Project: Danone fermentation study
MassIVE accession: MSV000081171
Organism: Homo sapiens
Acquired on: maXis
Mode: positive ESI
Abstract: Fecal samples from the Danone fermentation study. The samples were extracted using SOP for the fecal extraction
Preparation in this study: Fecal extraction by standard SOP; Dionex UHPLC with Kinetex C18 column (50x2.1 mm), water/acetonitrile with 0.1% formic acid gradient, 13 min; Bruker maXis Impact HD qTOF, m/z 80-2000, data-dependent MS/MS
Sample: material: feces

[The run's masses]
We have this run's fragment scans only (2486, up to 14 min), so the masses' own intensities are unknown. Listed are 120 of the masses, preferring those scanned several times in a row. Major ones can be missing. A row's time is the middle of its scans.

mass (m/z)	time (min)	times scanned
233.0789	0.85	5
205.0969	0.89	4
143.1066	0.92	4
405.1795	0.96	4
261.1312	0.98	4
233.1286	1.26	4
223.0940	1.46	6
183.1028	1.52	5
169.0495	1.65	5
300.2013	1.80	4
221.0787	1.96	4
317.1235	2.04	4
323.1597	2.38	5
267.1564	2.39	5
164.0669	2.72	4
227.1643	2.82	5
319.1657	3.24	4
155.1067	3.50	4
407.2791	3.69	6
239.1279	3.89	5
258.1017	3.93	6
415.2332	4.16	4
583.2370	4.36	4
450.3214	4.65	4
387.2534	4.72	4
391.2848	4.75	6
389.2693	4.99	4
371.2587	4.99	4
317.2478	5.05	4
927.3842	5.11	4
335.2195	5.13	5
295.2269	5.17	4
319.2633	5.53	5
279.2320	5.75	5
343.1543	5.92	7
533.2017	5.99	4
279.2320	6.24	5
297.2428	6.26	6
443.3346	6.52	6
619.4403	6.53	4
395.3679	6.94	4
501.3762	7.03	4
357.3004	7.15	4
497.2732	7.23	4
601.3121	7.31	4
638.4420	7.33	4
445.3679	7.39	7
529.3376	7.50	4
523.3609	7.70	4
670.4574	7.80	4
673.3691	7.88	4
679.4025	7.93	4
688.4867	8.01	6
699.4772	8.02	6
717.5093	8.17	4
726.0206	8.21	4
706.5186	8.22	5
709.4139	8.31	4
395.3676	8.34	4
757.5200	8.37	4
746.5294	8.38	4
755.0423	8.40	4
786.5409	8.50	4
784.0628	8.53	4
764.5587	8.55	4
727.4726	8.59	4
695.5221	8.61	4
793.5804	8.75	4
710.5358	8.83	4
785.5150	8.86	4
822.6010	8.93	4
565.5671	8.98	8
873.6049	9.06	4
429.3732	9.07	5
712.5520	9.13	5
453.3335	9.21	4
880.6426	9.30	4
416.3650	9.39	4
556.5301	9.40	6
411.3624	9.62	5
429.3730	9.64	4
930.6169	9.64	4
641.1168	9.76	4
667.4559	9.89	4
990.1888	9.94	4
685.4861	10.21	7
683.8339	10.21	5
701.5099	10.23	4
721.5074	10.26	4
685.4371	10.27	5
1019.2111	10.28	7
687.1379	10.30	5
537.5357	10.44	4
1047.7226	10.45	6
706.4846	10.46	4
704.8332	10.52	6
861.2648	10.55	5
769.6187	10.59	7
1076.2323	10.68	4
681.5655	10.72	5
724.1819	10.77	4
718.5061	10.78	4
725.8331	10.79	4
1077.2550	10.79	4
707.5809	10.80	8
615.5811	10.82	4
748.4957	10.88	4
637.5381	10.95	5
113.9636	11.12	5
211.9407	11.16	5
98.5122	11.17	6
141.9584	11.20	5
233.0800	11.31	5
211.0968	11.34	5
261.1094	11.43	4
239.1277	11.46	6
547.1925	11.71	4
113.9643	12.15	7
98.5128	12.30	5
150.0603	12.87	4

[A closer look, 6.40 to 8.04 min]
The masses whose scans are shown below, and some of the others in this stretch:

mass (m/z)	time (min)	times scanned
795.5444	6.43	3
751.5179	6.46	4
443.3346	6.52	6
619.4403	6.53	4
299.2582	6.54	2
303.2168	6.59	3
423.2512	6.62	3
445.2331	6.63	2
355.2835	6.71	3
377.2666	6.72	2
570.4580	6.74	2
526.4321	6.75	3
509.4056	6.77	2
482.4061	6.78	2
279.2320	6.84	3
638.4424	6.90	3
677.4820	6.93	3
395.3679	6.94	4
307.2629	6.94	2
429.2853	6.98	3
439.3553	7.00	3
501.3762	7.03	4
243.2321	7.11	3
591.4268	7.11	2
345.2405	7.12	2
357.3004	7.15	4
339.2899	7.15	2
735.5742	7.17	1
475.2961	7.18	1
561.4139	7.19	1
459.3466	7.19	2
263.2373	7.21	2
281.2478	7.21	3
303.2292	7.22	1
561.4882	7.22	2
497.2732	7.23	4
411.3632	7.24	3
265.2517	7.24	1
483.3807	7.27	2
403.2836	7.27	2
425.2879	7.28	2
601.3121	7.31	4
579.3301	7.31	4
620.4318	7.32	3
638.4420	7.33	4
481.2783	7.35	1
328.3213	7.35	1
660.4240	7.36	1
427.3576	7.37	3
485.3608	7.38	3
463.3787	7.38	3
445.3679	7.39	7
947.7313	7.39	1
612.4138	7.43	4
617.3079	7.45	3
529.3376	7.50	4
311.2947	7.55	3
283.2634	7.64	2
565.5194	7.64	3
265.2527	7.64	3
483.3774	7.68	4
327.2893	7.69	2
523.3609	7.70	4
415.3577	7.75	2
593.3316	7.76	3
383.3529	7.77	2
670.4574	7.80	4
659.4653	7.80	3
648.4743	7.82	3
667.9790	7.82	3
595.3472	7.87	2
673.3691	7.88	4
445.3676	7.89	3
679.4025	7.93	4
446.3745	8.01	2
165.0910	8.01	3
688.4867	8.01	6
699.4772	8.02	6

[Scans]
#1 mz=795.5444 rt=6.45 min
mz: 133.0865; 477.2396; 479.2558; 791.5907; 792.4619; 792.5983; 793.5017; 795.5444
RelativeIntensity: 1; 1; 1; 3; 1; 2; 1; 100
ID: Tentative composition C39H80NaO14+. This ion alone may not settle the call.

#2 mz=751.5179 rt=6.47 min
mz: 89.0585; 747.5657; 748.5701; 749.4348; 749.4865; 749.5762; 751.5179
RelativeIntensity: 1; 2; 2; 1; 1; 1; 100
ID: Tentative composition C37H76NaO13+. This ion alone may not settle the call.

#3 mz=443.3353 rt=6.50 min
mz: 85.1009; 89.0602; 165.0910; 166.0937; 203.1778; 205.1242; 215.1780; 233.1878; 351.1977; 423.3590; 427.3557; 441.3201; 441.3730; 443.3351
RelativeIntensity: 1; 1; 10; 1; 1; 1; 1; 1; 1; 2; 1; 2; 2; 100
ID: Ion C23H48NaO6+, likely [M+Na]+ of C23H48O6; structure open. This ion alone may not settle the call.
Assigned peaks:
443.3351 precursor
165.0910 C10H13O2+
85.1009 C6H13+

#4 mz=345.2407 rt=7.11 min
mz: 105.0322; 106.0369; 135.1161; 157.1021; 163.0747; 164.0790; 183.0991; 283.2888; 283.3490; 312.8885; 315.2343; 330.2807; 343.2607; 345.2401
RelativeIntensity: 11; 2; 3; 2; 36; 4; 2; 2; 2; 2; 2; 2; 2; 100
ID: Tentative composition C20H34NaO3+. A better scan would help confirm this.
Assigned peaks:
345.2401 precursor
183.0991 C8H16NaO3+ (C12H18 lost)
163.0747 C10H11O2+
157.1021 C12H13+
135.1161 C10H15+

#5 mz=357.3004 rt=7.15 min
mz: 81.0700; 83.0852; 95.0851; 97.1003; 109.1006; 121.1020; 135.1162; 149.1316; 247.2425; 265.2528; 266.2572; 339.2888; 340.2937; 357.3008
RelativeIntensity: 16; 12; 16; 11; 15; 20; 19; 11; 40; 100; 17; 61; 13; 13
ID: MG 18:1, C21H40O4, [M+H]+ (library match). Double-bond position and branching are not determined. Compound class: monoacylglycerol.
Assigned peaks:
357.3008 precursor
339.2888 C21H39O3+ (H2O lost)
265.2528 C18H33O+ (C3H8O3 lost)
247.2425 C18H31+
149.1316 C11H17+
135.1162 C10H15+
121.1020 C9H13+
109.1006 C8H13+
97.1003 C7H13+
95.0851 C7H11+
83.0852 C6H11+
81.0700 C6H9+

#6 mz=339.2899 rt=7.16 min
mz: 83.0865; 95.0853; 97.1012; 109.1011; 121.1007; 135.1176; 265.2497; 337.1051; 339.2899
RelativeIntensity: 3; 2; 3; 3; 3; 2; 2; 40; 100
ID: Tentative composition C21H39O3+. This ion alone may not settle the call.

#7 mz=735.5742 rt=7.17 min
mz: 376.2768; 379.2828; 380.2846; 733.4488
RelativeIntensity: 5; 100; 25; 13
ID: Appears at about the same time as scan 5, and the two masses fit one molecule, C21H40O4, as [M+H]+ there and [2M+Na]+ here. The ion is then C42H80NaO8+.
Assigned peaks:
379.2828 C21H40NaO4+

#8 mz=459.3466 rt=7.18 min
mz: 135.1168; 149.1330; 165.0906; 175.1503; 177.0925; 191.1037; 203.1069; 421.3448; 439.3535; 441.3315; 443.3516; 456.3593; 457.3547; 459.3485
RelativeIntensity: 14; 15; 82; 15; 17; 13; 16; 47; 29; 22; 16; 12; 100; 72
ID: The ion is C29H47O4+. A better scan would help confirm this.

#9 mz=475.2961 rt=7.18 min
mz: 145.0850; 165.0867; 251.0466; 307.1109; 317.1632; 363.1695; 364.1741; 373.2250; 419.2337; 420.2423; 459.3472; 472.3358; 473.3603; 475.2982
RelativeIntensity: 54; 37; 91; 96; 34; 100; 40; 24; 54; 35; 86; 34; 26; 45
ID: Tentative composition C28H44O4P+. A better scan would help confirm this.

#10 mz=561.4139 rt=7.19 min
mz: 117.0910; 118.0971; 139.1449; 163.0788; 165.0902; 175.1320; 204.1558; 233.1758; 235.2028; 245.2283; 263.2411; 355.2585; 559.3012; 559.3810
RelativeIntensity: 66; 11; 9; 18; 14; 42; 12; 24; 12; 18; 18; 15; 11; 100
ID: Tentative composition C34H57O6+. A better scan would help confirm this.

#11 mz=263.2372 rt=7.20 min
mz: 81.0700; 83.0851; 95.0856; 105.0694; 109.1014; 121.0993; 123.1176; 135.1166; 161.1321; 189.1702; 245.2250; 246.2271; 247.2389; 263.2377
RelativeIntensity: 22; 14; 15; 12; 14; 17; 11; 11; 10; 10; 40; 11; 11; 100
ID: The ion is C18H31O+. May be an in-source fragment.
Assigned peaks:
263.2377 precursor
161.1321 C12H17+ (C6H14O lost)
135.1166 C10H15+ (C8H16O lost)
123.1176 C9H15+ (C9H16O lost)
109.1014 C8H13+ (C10H18O lost)
105.0694 C8H9+ (C10H22O lost)
95.0856 C7H11+ (C11H20O lost)
83.0851 C6H11+ (C12H20O lost)
81.0700 C6H9+ (C12H22O lost)

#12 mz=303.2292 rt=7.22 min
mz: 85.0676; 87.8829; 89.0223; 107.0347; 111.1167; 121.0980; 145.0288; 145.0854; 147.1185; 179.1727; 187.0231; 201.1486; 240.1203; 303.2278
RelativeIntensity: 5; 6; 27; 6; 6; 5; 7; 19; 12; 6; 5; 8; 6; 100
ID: Tentative composition C18H32NaO2+. A better scan would help confirm this.

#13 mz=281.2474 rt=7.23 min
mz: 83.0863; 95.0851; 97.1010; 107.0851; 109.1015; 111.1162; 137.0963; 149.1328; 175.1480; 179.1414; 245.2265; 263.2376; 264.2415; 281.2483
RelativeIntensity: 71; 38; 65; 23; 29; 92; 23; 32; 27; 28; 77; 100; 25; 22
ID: Ion C18H33O2+, likely [M+H]+ of C18H32O2; structure open. Class: Fatty Acyls.
Assigned peaks:
281.2483 precursor
263.2376 C18H31O+ (H2O lost)
245.2265 C18H29+ (2 H2O lost)
149.1328 C11H17+ (C7H16O2 lost)
137.0963 C9H13O+ (C9H20O lost)
111.1162 C8H15+ (C10H18O2 lost)
109.1015 C8H13+ (C10H20O2 lost)
107.0851 C8H11+ (C10H22O2 lost)
97.1010 C7H13+ (C11H20O2 lost)
95.0851 C7H11+ (C11H22O2 lost)
83.0863 C6H11+ (C12H22O2 lost)

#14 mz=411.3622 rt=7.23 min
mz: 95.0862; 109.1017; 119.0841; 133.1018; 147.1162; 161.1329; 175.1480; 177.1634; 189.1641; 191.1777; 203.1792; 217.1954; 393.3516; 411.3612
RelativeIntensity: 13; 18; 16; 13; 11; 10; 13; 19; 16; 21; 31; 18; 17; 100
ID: Ion C29H47O+, likely [M+H]+ of C29H46O; structure open. Class: Prenol lipids.
Assigned peaks:
411.3612 precursor
393.3516 C29H45+ (H2O lost)
217.1954 C16H25+ (C13H22O lost)
203.1792 C15H23+
189.1641 C14H21+
177.1634 C13H21+
175.1480 C13H19+
161.1329 C12H17+
147.1162 C11H15+
133.1018 C10H13+
109.1017 C8H13+
95.0862 C7H11+
Chance of each structure for C29H46O [M+H]+:
CC1(C)CCC2CCC3(C)C(=CCC4C5(C)CCC(=O)C(C)(C)C5CCC43C)C2C1: 0.29
CC1CCC2(C)CCC3(C)C(=CCC4C5(C)CCC(=O)C(C)C5CCC43C)C2C1C: 0.03
not listed: 0.68

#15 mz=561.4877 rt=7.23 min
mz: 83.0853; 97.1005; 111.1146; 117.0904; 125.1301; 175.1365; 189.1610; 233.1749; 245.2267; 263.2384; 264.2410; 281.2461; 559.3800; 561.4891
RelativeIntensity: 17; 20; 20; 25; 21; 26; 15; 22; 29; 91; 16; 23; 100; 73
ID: Comes out with scan 13, and the two masses fit one molecule, C18H32O2, as [M+H]+ there and [2M+H]+ here. That would make the ion C36H65O4+.

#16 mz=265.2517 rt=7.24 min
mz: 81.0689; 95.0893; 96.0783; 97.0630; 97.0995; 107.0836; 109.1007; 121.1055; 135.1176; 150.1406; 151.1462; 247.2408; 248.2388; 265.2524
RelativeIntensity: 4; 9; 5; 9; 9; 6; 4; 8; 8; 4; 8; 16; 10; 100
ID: Tentative composition C18H33O+. A better scan would help confirm this.

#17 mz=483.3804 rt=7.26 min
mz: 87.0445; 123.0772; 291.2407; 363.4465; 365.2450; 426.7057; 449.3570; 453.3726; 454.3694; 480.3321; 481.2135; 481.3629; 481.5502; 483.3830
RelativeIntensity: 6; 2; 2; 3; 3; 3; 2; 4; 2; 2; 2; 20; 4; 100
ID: Tentative composition C30H52NaO3+.

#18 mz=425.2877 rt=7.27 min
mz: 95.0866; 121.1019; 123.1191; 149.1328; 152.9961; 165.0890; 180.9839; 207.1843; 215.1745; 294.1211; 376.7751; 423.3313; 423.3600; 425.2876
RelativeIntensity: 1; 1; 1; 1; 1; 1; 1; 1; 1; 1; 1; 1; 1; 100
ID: Tentatively Span 40, CCCCCCCCCCCCCCCC(=O)OCC(O)C1OCC(O)C1O or a related isomer (C22H42O6, [M+Na]+).

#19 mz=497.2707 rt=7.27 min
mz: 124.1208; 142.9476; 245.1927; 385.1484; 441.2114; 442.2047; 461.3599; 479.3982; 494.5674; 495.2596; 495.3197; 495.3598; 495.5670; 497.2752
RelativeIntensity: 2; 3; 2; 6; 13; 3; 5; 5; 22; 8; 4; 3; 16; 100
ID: Formula: undetermined. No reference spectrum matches.

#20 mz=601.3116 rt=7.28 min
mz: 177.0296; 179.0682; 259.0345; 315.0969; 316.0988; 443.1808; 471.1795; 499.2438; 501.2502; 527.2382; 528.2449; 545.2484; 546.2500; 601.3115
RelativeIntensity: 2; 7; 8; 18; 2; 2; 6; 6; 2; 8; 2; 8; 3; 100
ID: Ion C28H51NaO10P+, likely [M+Na]+ of C28H51O10P; structure open.
Assigned peaks:
601.3115 precursor
545.2484 C24H43NaO10P+ (C4H8 lost)
528.2449 C24H42NaO9P+•
527.2382 C24H41NaO9P+ (C4H10O lost)
443.1808 C19H33NaO8P+ (C9H18O2 lost)
315.0969 C12H21NaO6P+
259.0345 C8H13NaO6P+
179.0682 C8H12NaO3+
177.0296 C4H11NaO4P+

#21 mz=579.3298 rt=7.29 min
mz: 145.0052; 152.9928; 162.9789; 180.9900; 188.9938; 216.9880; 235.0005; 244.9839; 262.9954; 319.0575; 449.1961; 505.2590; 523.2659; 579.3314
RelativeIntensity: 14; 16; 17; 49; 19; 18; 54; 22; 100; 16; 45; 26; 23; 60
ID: Appears at about the same time as scan 20, and the two masses fit one molecule, C28H51O10P, as [M+Na]+ there and [M+H]+ here. So this ion is probably C28H52O10P+.
Assigned peaks:
579.3314 precursor
523.2659 C24H44O10P+ (C4H8 lost)
262.9954 C8H8O8P+
244.9839 C8H6O7P+
235.0005 C7H8O7P+
188.9938 C6H6O5P+
180.9900 C4H6O6P+
162.9789 C4H4O5P+
145.0052 C5H6O3P+

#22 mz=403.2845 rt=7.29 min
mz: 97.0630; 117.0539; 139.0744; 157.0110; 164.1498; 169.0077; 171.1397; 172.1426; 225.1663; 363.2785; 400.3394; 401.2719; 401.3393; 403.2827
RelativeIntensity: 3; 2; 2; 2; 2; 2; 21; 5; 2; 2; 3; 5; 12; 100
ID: Tentative composition C25H39O4+.

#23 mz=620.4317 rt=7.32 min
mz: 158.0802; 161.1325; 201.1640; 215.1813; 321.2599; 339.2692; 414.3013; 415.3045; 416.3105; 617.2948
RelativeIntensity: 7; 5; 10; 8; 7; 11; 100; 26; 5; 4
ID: Tentative composition C39H58NO5+. This ion alone may not settle the call.
Assigned peaks:
414.3013 C26H40NO3+
339.2692 C24H35O+
201.1640 C15H21+
161.1325 C12H17+
158.0802 C7H12NO3+

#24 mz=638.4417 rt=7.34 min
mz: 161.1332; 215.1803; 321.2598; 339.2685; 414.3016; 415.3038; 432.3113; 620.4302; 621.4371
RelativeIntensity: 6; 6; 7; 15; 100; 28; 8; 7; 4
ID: Ion C39H60NO6+, likely [M+H]+ of C39H59NO6; structure open.
Assigned peaks:
620.4302 C39H58NO5+ (H2O lost)
432.3113 C26H42NO4+
414.3016 C26H40NO3+
339.2685 C24H35O+
215.1803 C16H23+
161.1332 C12H17+
Chance of each structure for C39H59NO6 [M+H]+:
CC(C)Cc1ccc(C(C)C(=O)OC2CCC3(C)C(C2)CC(O)C2C3CCC3(C)C(C(C)CCC(=O)NCC(=O)O)CCC23)cc1 (in silico): 0.14
CC(C)Cc1ccc(C(C)C(=O)OC2CC3CC(O)CCC3(C)C3CCC4(C)C(C(C)CCC(=O)NCC(=O)O)CCC4C23)cc1 (in silico): 0.04
not listed: 0.82

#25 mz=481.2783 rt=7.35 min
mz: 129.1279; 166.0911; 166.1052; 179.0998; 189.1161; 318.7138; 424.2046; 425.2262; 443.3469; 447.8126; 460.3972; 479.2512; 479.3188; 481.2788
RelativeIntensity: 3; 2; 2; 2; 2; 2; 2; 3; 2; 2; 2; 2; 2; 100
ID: Tentative composition C24H42NaO8+. This ion alone may not settle the call.

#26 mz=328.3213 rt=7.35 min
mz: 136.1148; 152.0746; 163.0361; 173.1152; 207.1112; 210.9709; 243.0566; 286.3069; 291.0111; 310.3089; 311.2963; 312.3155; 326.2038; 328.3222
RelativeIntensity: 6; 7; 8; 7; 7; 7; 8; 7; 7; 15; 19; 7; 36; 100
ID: The ion is C20H42NO2+.

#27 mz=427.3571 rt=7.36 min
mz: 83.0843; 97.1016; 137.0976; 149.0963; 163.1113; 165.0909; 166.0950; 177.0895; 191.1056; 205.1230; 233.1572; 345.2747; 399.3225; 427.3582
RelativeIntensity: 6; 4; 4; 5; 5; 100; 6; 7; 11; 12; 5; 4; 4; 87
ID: Ion C29H47O2+, likely [M+H]+ of C29H46O2; structure open. A better scan would help confirm this.
Assigned peaks:
427.3582 precursor
205.1230 C13H17O2+
165.0909 C10H13O2+
163.1113 C11H15O+
149.0963 C10H13O+
97.1016 C7H13+
Chance of each structure for C29H46O2 [M+H]+:
CC(C)=CCCC(C)=CCCC(C)CCCC1(C)CCc2c(C)c(O)c(C)c(C)c2O1: 0.23
C=CC(C(C)CCC=C(C)CCCC(C)C)C1(C)CCc2c(C)c(O)c(C)c(C)c2O1: 0.11
Cc1c(C)c2c(c(C)c1O)CCC(C)(CCCC(C)CC=CC(C)C=CCC(C)C)O2: 0.08
not listed: 0.58

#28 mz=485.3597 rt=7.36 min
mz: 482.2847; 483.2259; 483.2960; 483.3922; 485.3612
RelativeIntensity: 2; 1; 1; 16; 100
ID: The ion is C29H50NaO4+. This ion alone may not settle the call.

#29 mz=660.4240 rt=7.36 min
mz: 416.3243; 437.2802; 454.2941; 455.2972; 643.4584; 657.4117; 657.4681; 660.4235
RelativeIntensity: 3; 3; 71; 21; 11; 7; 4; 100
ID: Appears at about the same time as scan 24, and the two masses fit one molecule, C39H59NO6, as [M+H]+ there and [M+Na]+ here. So this ion is probably C39H59NNaO6+.
Assigned peaks:
660.4235 precursor
437.2802 C30H38NaO+

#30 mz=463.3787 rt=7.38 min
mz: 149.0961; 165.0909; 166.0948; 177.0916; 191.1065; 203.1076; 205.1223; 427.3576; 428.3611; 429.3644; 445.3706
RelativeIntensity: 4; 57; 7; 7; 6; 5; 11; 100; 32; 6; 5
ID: Tentatively Cc1c(C)c2c(c(C)c1O)CCC(C)(CCCC(C)CCCC(C)(O)CCCC(C)(C)O)O2 or a related isomer (C29H50O4, [M+H]+). Class: Prenol lipids.
Assigned peaks:
427.3576 C29H47O2+ (2 H2O lost)
205.1223 C13H17O2+
191.1065 C12H15O2+
177.0916 C11H13O2+
165.0909 C10H13O2+
149.0961 C10H13O+
Chance of each structure for C29H50O4 [M+H]+:
Cc1c(C)c2c(c(C)c1O)CCC(C)(CCCC(C)CCCC(C)(O)CCCC(C)(C)O)O2: 0.37
CC1=C(C)C(=O)C(CCC(C)(O)CCCC(C)CCCC(C)CCCC(C)(C)O)=C(C)C1=O: 0.10
Cc1c(C)c2c(c(C)c1O)CCC(C)(CCCC(C)CC(O)CC(C)CCCC(C)(C)O)O2: 0.09
Cc1c(C)c2c(c(C)c1O)CC(O)C(C)(CCCC(C)CCCC(C)CCCC(C)CO)O2 (in silico): 0.04
not listed: 0.40

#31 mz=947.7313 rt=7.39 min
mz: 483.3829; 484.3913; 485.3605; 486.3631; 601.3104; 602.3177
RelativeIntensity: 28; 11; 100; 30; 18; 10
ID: Elutes with scan 30, and together they fit one molecule, C29H50O4, as [M+H]+ there and [2M+Na]+ here. That would make the ion C58H100NaO8+.
Assigned peaks:
485.3605 C29H50NaO4+
484.3913 C32H52O3+•
483.3829 C32H51O3+

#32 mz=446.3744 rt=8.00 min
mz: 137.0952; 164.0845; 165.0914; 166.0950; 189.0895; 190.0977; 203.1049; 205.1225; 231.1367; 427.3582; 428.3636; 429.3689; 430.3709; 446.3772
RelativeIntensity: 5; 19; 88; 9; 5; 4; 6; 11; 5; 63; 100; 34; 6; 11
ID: Losses from the precursor: H2O to 428.3636. Small ions: 165.0914 C10H13O2+. Formula: undetermined. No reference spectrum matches.

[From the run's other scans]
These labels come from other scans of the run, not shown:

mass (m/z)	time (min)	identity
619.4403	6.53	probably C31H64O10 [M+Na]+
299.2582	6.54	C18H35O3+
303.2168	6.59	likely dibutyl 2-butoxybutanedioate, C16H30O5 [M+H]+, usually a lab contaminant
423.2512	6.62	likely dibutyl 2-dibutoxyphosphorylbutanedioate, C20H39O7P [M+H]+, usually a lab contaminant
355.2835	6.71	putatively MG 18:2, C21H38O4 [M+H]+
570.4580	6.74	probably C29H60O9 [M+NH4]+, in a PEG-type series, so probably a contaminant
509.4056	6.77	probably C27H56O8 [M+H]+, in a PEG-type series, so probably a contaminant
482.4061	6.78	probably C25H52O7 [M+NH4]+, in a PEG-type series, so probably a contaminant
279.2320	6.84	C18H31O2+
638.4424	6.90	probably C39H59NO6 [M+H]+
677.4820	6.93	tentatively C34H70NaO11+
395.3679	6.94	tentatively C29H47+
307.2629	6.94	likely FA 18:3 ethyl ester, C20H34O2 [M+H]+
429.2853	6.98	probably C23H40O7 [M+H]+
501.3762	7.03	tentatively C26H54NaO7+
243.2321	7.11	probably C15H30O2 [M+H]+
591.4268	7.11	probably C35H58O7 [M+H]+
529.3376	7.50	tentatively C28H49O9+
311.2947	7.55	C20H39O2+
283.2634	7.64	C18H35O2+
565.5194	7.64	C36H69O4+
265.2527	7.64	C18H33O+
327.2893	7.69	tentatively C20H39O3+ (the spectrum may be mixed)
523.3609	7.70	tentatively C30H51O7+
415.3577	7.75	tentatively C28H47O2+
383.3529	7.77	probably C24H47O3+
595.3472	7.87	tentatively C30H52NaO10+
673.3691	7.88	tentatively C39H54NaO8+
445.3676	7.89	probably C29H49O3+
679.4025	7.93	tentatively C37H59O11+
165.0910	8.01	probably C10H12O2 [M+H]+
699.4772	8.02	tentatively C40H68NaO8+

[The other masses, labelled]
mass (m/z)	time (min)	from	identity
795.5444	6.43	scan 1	tentatively C39H80NaO14+
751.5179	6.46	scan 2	tentatively C37H76NaO13+
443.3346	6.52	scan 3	probably C23H48O6 [M+Na]+
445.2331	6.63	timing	probably [M+Na]+ of the molecule that gives 423.2512 (likely dibutyl 2-dibutoxyphosphorylbutanedioate), usually a lab contaminant
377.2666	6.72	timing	probably [M+Na]+ of the molecule that gives 355.2835 (putatively MG 18:2)
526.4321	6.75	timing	probably [M+NH4]+ of the molecule that gives 509.4056 (C27H56O8), in a PEG-type series, so probably a contaminant
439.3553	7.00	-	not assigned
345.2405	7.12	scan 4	tentatively C20H34NaO3+
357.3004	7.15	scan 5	putatively MG 18:1, C21H40O4 [M+H]+
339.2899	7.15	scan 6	tentatively C21H39O3+
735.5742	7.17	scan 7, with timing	probably [2M+Na]+ of the molecule that gives 357.3004 (putatively MG 18:1)
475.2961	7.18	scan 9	tentatively C28H44O4P+
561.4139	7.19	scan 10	tentatively C34H57O6+
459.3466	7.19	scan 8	probably C29H47O4+
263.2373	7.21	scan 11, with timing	probably [M+H-H2O]+ of the molecule that gives 281.2478 (C18H32O2)
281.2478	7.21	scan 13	probably C18H32O2 [M+H]+
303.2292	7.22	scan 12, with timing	probably [M+Na]+ of the molecule that gives 281.2478 (C18H32O2)
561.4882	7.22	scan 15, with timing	probably [2M+H]+ of the molecule that gives 281.2478 (C18H32O2)
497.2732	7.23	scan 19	not assigned
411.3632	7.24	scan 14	probably C29H46O [M+H]+
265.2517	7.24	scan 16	tentatively C18H33O+
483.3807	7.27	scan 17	tentatively C30H52NaO3+
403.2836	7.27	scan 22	tentatively C25H39O4+
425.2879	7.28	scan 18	tentatively Span 40 or an isomer, C22H42O6 [M+Na]+, usually a lab contaminant
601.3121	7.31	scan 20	probably C28H51O10P [M+Na]+
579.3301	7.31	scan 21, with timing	probably [M+H]+ of the molecule that gives 601.3121 (C28H51O10P)
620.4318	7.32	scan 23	tentatively C39H58NO5+
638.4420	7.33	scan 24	probably C39H59NO6 [M+H]+
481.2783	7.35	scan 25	tentatively C24H42NaO8+
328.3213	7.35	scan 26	probably C20H42NO2+
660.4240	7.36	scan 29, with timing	probably [M+Na]+ of the molecule that gives 638.4420 (C39H59NO6)
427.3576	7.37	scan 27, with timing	probably [M+H-2H2O]+ of the molecule that gives 463.3787 (C29H50O4)
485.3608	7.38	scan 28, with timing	probably [M+Na]+ of the molecule that gives 463.3787 (C29H50O4)
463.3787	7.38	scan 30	tentatively Cc1c(C)c2c(c(C)c1O)CCC(C)(CCCC(C)CCCC(C)(O)CCCC(C)(C)O)O2 or an isomer, C29H50O4 [M+H]+
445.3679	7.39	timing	probably [M+H-H2O]+ of the molecule that gives 463.3787 (C29H50O4)
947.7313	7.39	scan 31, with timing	probably [2M+Na]+ of the molecule that gives 463.3787 (C29H50O4)
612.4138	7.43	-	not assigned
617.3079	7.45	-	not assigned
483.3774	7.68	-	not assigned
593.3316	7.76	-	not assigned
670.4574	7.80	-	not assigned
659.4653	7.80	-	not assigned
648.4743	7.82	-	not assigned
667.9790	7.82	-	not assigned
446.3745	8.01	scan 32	not assigned
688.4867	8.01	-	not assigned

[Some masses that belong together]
- At 6.62 min, 2 masses probably come from one molecule, likely dibutyl 2-dibutoxyphosphorylbutanedioate (C20H39O7P), usually a lab contaminant: 423.2512 [M+H]+ and 445.2331 [M+Na]+.
- At 6.71 min, 2 masses probably come from one molecule, putatively MG 18:2 (C21H38O4): 355.2835 [M+H]+ and 377.2666 [M+Na]+.
- At 6.77 min, 2 masses probably come from one molecule, C27H56O8, in a PEG-type series, so probably a contaminant: 509.4056 [M+H]+ and 526.4321 [M+NH4]+.
- At 7.15 min, 2 masses probably come from one molecule, putatively MG 18:1 (C21H40O4): 357.3004 [M+H]+ and 735.5742 [2M+Na]+.
- At 7.21 min, 4 masses probably come from one molecule, C18H32O2: 281.2478 [M+H]+, 303.2292 [M+Na]+, 263.2373 [M+H-H2O]+ and 561.4882 [2M+H]+.
- At 7.31 min, 2 masses probably come from one molecule, C28H51O10P: 601.3121 [M+Na]+ and 579.3301 [M+H]+.
- At 7.33 min, 2 masses probably come from one molecule, C39H59NO6: 638.4420 [M+H]+ and 660.4240 [M+Na]+.
- At 7.38 min, 5 masses probably come from one molecule, tentatively Cc1c(C)c2c(c(C)c1O)CCC(C)(CCCC(C)CCCC(C)(O)CCCC(C)(C)O)O2 or an isomer (C29H50O4): 463.3787 [M+H]+, 485.3608 [M+Na]+, 445.3679 [M+H-H2O]+, 427.3576 [M+H-2H2O]+ and 947.7313 [2M+Na]+.